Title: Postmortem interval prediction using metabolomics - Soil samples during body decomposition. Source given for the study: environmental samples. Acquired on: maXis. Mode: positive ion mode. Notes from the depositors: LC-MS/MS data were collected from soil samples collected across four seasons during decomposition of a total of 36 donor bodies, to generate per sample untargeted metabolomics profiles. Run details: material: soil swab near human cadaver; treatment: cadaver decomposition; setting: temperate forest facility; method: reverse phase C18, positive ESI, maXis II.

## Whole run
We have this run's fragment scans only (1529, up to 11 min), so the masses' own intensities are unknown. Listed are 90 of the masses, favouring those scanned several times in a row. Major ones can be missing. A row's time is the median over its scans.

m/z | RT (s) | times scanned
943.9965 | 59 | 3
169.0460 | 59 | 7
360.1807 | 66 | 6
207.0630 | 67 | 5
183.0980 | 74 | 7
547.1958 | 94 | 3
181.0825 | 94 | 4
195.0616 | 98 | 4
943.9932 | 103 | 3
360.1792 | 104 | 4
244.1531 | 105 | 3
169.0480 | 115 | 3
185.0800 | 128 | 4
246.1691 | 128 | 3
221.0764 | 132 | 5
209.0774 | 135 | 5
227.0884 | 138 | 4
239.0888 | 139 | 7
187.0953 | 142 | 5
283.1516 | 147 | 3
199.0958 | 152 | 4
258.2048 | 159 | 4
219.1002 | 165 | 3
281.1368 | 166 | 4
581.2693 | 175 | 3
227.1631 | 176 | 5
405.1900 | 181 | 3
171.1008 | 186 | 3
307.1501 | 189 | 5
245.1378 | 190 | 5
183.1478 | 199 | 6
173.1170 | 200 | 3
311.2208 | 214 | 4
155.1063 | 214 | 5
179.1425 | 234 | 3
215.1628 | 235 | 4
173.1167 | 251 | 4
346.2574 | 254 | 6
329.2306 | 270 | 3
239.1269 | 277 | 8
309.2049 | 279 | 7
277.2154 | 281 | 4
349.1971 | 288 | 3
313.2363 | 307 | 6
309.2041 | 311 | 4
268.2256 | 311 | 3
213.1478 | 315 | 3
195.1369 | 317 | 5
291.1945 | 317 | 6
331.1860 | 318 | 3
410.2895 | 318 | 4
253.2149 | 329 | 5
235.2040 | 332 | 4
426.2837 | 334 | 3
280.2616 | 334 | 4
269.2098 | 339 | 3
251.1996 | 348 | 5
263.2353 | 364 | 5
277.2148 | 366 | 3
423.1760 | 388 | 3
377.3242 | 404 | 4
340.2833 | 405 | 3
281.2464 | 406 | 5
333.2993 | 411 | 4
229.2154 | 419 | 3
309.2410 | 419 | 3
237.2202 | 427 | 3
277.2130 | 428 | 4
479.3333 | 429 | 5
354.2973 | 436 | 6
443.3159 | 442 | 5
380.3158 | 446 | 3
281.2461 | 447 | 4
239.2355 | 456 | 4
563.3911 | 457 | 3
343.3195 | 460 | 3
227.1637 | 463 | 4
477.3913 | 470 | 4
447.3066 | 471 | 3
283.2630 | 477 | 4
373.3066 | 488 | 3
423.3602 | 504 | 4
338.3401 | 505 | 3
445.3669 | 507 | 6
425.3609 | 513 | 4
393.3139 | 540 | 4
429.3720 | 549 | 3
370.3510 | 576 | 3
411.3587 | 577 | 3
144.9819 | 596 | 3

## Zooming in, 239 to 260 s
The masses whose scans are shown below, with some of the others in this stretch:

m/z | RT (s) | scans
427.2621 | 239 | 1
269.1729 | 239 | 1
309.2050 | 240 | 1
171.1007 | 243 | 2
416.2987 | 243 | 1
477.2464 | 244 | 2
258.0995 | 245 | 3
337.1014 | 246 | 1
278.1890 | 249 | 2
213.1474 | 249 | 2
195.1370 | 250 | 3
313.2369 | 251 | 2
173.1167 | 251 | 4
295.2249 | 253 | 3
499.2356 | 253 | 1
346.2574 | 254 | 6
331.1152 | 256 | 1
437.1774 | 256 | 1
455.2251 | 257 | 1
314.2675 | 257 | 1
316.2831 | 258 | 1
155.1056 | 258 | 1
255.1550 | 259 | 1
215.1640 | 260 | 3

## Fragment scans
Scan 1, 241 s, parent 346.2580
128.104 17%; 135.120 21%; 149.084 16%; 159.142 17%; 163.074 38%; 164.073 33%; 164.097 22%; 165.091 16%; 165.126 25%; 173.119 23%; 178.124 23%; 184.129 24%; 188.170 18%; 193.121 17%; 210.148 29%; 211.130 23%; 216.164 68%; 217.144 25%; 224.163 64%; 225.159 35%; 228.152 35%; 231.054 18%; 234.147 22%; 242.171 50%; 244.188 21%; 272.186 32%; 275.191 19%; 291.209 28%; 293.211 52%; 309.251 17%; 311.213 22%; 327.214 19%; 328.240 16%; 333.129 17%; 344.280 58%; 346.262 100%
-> Best ion formula, uncertain: C18H36NO5+. This scan alone may not settle the call. Much of the strong signal is not assigned to this ion.

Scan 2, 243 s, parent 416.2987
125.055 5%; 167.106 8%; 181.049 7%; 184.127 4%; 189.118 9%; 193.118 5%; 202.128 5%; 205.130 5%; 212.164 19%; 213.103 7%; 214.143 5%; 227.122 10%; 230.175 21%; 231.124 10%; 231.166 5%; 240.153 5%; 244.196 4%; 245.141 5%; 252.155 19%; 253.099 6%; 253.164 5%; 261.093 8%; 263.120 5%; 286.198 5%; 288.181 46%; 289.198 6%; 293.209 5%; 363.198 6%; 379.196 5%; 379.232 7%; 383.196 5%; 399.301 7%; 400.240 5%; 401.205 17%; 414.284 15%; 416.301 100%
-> Ranked ion formulas (unconfirmed): C22H42NO6+, score 0.41.

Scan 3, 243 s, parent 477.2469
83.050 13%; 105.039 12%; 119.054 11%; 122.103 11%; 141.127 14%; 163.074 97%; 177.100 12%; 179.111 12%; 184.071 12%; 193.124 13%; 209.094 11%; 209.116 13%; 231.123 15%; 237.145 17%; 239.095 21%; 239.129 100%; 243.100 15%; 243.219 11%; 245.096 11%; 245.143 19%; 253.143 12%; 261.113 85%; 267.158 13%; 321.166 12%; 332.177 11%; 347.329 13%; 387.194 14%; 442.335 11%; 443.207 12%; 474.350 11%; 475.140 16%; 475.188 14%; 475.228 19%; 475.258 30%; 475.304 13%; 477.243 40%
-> Composition C26H37O8+; not identified further. This scan alone may not settle the call.
Assigned peaks:
- 83.050 C5H7O+
- 141.127 C9H17O+
- 163.074 C10H11O2+
- 193.124 C12H17O2+
- 209.094 C15H13O+
- 209.116 C12H17O3+
- 231.123 C11H19O5+
- 239.129 C13H19O4+
- 243.100 C15H15O3+
- 245.096 C18H13O+
- 253.143 C14H21O4+
- 261.113 C15H17O4+
- 267.158 C15H23O4+
- 321.166 C18H25O5+
- 387.194 C26H27O3+
- 443.207 C25H31O7+
- 477.243 C26H37O8+ precursor

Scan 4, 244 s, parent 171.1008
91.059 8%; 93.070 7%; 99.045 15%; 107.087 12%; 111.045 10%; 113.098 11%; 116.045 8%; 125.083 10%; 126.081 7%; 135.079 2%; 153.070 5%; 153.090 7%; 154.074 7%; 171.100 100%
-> Best ion formula, uncertain: C9H15O3+.

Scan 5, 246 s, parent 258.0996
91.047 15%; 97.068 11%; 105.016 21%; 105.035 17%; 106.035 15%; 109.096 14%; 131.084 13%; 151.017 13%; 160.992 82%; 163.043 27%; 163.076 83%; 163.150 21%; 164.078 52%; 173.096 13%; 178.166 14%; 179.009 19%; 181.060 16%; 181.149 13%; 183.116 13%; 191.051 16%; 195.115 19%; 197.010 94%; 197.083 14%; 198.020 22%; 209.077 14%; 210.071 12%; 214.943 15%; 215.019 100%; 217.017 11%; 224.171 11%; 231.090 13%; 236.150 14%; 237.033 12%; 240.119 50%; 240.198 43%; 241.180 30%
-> Precursor loses HCN to 231.090.

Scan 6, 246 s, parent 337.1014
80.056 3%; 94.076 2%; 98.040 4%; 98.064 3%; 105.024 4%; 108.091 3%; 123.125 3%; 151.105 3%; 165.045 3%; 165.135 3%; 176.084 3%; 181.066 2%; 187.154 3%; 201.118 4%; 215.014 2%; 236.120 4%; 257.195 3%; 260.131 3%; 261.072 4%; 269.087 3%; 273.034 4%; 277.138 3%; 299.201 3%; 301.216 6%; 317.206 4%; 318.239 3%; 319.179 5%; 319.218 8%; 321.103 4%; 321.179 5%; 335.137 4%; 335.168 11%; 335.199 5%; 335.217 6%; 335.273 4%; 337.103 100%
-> Best ion formula, uncertain: C18H18NaO5+. Another ion of the same compound would help confirm this.

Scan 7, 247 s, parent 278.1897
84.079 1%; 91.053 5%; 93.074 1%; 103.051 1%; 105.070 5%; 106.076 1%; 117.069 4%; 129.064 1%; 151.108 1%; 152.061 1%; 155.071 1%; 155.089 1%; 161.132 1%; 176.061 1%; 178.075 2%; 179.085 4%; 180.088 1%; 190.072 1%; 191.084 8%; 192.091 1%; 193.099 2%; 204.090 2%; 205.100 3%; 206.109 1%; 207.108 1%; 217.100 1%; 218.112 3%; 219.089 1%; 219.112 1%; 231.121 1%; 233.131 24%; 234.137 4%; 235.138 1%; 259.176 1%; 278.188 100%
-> Composition C20H24N+; not identified further.
Assigned peaks:
- 91.053 C7H7+
- 105.070 C8H9+
- 117.069 C9H9+
- 179.085 C14H11+ (loss of C6H13N)
- 191.084 C15H11+ (loss of C5H13N)
- 193.099 C15H13+ (loss of C5H11N)
- 205.100 C16H13+ (loss of C4H11N)
- 233.131 C18H17+ (loss of C2H7N)
- 278.188 C20H24N+ precursor

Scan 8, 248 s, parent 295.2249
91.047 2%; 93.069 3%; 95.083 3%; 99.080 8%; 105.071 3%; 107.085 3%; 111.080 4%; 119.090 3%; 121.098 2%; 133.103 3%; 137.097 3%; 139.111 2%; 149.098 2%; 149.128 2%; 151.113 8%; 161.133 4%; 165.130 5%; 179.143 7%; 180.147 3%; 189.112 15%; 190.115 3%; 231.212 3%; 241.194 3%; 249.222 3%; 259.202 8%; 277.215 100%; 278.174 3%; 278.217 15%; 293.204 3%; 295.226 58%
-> Composition C18H31O3+; not identified further.
Assigned peaks:
- 99.080 C6H11O+
- 151.113 C10H15O+
- 161.133 C12H17+
- 179.143 C12H19O+
- 277.215 C18H29O2+ (loss of H2O)
- 295.226 C18H31O3+ precursor

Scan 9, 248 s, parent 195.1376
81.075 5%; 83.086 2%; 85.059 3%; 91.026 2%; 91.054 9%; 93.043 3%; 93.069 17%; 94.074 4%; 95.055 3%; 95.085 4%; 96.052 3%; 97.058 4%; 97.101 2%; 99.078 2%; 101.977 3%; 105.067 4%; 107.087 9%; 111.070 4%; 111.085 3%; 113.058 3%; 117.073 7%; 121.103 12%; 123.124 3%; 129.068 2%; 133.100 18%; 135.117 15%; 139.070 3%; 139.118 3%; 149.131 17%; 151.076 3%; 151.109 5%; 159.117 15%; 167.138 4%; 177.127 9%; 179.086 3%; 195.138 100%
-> Composition C12H19O2+; not identified further.
Assigned peaks:
- 83.086 C6H11+
- 91.054 C7H7+
- 93.069 C7H9+
- 95.085 C7H11+
- 97.101 C7H13+ (loss of C5H6O2)
- 107.087 C8H11+ (loss of C4H8O2)
- 113.058 C6H9O2+ (loss of C6H10)
- 121.103 C9H13+ (loss of C3H6O2)
- 133.100 C10H13+ (loss of C2H6O2)
- 135.117 C10H15+ (loss of C2H4O2)
- 149.131 C11H17+ (loss of CH2O2)
- 151.076 C9H11O2+ (loss of C3H8)
- 159.117 C12H15+ (loss of 2 H2O)
- 177.127 C12H17O+ (loss of H2O)
- 195.138 C12H19O2+ precursor

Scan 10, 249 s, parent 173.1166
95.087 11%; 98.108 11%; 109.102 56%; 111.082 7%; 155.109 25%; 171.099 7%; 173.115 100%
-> Likely formula C9H16O3 ([M+H]+, ion C9H17O3+).
Ranked candidates for C9H16O3 [M+H]+:
- 3-hydroxy-2,2,3-trimethylcyclopentane-1-carboxylic acid, CC1(O)CCC(C(=O)O)C1(C)C 0.11
- FA 9:1+1O, O=CCCCCCCCC(=O)O 0.10
- Hexacyclonate, O=C(O)CC1(CO)CCCCC1 0.08
- 5-(hydroxymethyl)-3-methyl-3-propyloxolan-2-one, CCCC1(C)CC(CO)OC1=O 0.06
- CC(O)C1OC2(C)CCCC1O2 0.03
- not listed 0.62
Assigned peaks:
- 95.087 C7H11+ (loss of C2H6O3)
- 109.102 C8H13+ (loss of CH2O2 + H2O)
- 111.082 C7H11O+ (loss of C2H6O2)
- 173.115 C9H17O3+ precursor

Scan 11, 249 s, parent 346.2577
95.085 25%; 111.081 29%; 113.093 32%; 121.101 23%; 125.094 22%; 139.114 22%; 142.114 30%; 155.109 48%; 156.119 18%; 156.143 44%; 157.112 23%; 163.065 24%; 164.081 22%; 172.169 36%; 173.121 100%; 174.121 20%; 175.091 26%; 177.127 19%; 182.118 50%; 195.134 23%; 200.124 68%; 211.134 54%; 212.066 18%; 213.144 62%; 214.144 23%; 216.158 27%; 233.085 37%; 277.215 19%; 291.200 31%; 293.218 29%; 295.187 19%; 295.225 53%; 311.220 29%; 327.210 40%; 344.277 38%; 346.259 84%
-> Composition C18H36NO5+; not identified further. This scan alone may not settle the call. Much of the strong signal is not assigned to this ion.

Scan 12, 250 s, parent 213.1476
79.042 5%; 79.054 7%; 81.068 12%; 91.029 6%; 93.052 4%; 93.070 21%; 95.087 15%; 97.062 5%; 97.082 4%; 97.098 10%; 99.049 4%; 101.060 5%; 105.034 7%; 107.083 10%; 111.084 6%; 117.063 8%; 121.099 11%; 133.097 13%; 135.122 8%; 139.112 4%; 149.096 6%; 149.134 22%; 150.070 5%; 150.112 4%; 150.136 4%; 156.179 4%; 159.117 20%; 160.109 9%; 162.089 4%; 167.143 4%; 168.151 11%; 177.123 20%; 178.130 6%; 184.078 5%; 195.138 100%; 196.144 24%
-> Composition C12H21O3+; not identified further.
Assigned peaks:
- 79.054 C6H7+
- 81.068 C6H9+
- 93.070 C7H9+
- 95.087 C7H11+
- 101.060 C5H9O2+
- 105.034 C7H5O+
- 121.099 C9H13+ (loss of C3H8O3)
- 149.096 C10H13O+
- 149.134 C11H17+ (loss of CH2O2 + H2O)
- 159.117 C12H15+ (loss of 3 H2O)
- 195.138 C12H19O2+ (loss of H2O)

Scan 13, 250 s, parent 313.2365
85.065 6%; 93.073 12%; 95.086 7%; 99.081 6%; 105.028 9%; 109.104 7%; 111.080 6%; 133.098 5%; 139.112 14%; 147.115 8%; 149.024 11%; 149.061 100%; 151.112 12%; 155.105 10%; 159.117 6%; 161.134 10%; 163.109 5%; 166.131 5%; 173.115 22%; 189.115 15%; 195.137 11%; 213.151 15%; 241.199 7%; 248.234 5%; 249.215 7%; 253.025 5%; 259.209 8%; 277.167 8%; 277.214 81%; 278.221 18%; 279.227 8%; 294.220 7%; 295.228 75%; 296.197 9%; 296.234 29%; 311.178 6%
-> Composition C18H33O4+; not identified further.
Assigned peaks:
- 85.065 C5H9O+
- 95.086 C7H11+
- 99.081 C6H11O+
- 111.080 C7H11O+
- 139.112 C9H15O+
- 147.115 C11H15+
- 149.061 C9H9O2+
- 151.112 C10H15O+
- 155.105 C9H15O2+
- 159.117 C12H15+
- 161.134 C12H17+
- 173.115 C9H17O3+
- 195.137 C12H19O2+
- 213.151 C12H21O3+
- 277.214 C18H29O2+ (loss of 2 H2O)
- 295.228 C18H31O3+ (loss of H2O)

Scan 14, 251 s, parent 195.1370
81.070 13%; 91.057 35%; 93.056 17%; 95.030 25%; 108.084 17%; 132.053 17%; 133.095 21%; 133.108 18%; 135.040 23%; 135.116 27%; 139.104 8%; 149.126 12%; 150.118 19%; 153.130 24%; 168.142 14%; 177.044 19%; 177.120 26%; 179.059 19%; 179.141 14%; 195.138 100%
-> Composition C12H19O2+; not identified further. This scan alone may not settle the call. Much of the strong signal is not assigned to this ion.

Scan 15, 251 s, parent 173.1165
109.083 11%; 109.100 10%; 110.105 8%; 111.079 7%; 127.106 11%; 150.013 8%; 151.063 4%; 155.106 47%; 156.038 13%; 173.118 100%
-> Best ion formula, uncertain: C9H17O3+.
Ranked candidates for C9H16O3 [M+H]+:
- 2-methyl-3,4,4a,6,7,8-hexahydro-2H-pyrano[3,2-b]pyran-8a-ol, CC1CCC2OCCCC2(O)O1 0.22
- FA 9:1+1O, O=CCCCCCCCC(=O)O 0.11
- not listed 0.67
Assigned peaks:
- 109.100 C8H13+ (loss of CH2O2 + H2O)
- 111.079 C7H11O+ (loss of C2H6O2)
- 155.106 C9H15O2+ (loss of H2O)
- 173.118 C9H17O3+ precursor

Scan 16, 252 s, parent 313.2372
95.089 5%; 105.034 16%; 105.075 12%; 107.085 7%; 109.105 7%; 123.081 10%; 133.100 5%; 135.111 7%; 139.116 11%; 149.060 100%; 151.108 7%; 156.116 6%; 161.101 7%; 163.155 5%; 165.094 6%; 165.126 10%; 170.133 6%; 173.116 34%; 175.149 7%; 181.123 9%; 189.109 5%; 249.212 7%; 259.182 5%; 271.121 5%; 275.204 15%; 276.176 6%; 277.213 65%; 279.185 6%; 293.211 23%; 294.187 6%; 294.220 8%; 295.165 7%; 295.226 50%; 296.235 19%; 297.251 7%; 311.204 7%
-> Best ion formula, uncertain: C18H33O4+.
Assigned peaks:
- 105.034 C7H5O+
- 107.085 C8H11+
- 123.081 C8H11O+
- 133.100 C10H13+
- 149.060 C9H9O2+
- 165.126 C11H17O+
- 173.116 C9H17O3+
- 181.123 C11H17O2+
- 277.213 C18H29O2+ (loss of 2 H2O)
- 295.226 C18H31O3+ (loss of H2O)

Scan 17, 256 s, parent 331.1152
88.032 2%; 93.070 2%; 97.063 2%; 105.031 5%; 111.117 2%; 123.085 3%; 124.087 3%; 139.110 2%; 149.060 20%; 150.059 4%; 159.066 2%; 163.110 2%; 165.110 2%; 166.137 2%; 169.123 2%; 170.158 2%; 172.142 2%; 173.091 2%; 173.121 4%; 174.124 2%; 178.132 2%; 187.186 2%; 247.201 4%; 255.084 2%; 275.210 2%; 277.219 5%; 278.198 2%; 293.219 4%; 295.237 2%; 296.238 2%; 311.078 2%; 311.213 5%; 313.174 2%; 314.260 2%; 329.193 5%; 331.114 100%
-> Small ions: 172.142 C8H18N3O+, 111.117 C8H15+, 93.070 C7H9+.

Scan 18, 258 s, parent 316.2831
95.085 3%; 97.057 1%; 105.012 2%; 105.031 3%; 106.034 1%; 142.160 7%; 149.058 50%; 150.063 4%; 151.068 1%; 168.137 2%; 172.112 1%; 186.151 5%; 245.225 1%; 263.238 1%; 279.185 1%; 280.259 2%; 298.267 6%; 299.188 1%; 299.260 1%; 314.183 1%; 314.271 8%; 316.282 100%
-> Best ion formula, uncertain: C18H38NO3+.

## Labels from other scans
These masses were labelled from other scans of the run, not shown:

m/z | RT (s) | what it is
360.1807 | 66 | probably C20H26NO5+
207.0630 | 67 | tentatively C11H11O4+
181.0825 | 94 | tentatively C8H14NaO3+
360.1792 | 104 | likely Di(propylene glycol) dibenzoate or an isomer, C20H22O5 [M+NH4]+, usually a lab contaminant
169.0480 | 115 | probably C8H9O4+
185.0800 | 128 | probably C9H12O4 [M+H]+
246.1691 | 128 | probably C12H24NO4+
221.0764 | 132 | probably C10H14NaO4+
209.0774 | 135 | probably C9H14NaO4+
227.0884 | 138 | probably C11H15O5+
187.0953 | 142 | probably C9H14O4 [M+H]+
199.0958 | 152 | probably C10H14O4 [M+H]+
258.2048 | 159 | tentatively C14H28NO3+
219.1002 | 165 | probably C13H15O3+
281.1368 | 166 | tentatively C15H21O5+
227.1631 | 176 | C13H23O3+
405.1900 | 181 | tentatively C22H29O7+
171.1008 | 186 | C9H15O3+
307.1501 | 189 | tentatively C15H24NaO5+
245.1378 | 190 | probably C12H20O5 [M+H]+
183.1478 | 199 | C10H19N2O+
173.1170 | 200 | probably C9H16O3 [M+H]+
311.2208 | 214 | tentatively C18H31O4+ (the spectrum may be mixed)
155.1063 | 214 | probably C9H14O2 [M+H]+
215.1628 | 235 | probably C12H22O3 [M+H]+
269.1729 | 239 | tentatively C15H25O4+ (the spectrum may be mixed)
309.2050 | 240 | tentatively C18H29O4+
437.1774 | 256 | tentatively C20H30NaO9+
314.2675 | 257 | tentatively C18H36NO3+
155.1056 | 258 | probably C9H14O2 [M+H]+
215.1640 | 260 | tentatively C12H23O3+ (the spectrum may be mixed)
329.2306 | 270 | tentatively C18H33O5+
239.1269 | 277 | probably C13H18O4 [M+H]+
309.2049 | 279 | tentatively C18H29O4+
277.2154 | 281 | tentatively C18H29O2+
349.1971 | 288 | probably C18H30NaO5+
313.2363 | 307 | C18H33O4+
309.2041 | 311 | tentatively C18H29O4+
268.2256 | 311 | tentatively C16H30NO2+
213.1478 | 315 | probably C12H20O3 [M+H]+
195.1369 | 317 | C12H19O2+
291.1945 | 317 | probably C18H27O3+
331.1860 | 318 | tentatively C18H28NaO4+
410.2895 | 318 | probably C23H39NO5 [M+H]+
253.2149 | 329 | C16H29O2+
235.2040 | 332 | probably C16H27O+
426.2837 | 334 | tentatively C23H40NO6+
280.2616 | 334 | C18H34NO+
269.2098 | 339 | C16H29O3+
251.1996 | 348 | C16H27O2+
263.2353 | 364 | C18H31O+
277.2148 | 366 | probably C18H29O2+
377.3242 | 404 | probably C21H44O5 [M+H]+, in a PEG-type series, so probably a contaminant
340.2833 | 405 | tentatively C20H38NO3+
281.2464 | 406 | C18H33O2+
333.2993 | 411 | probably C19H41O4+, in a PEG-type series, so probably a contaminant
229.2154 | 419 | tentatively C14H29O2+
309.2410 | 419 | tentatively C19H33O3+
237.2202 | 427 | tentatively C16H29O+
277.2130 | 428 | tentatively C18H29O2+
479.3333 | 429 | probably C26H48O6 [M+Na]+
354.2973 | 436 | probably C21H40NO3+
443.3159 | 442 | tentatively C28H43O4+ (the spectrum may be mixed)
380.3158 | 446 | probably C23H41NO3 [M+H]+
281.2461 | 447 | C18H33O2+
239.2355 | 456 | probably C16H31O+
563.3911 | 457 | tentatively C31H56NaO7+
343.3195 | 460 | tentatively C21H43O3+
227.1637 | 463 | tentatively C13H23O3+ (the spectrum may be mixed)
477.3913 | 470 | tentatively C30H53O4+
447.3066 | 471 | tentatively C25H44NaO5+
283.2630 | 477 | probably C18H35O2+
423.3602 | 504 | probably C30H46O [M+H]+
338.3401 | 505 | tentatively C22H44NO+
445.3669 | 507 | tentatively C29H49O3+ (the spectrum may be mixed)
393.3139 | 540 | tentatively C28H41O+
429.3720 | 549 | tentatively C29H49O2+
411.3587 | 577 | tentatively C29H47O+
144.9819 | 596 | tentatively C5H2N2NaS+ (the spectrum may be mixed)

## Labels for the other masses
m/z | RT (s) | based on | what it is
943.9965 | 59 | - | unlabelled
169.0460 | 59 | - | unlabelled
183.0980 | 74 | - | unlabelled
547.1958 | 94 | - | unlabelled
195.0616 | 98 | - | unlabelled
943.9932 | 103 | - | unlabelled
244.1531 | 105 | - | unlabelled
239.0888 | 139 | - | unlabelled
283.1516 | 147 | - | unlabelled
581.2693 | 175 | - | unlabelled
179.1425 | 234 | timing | probably [M+H-2H2O]+ of the molecule that gives 215.1628 (C12H22O3)
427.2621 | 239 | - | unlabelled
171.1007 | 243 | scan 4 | tentatively C9H15O3+
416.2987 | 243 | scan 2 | unlabelled
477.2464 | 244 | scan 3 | probably C26H37O8+
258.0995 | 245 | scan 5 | unlabelled
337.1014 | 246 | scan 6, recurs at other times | tentatively C18H18NaO5+ (perhaps background, or a peak's tail)
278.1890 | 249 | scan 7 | C20H24N+
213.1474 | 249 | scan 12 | C12H21O3+
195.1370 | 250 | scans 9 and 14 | C12H19O2+
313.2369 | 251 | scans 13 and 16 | C18H33O4+
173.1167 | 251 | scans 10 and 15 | probably C9H16O3 [M+H]+
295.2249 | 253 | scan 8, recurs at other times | C18H31O3+ (perhaps background, or a peak's tail)
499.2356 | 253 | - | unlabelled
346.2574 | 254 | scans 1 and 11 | tentatively C18H36NO5+ (the spectrum may be mixed)
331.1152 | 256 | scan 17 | unlabelled
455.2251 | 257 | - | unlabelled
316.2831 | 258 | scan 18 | tentatively C18H38NO3+
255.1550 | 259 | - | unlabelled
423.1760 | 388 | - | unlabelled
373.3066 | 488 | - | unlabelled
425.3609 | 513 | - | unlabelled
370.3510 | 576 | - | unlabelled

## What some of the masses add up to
- At 235 s, 2 masses probably come from one molecule, C12H22O3: 215.1628 [M+H]+ and 179.1425 [M+H-2H2O]+.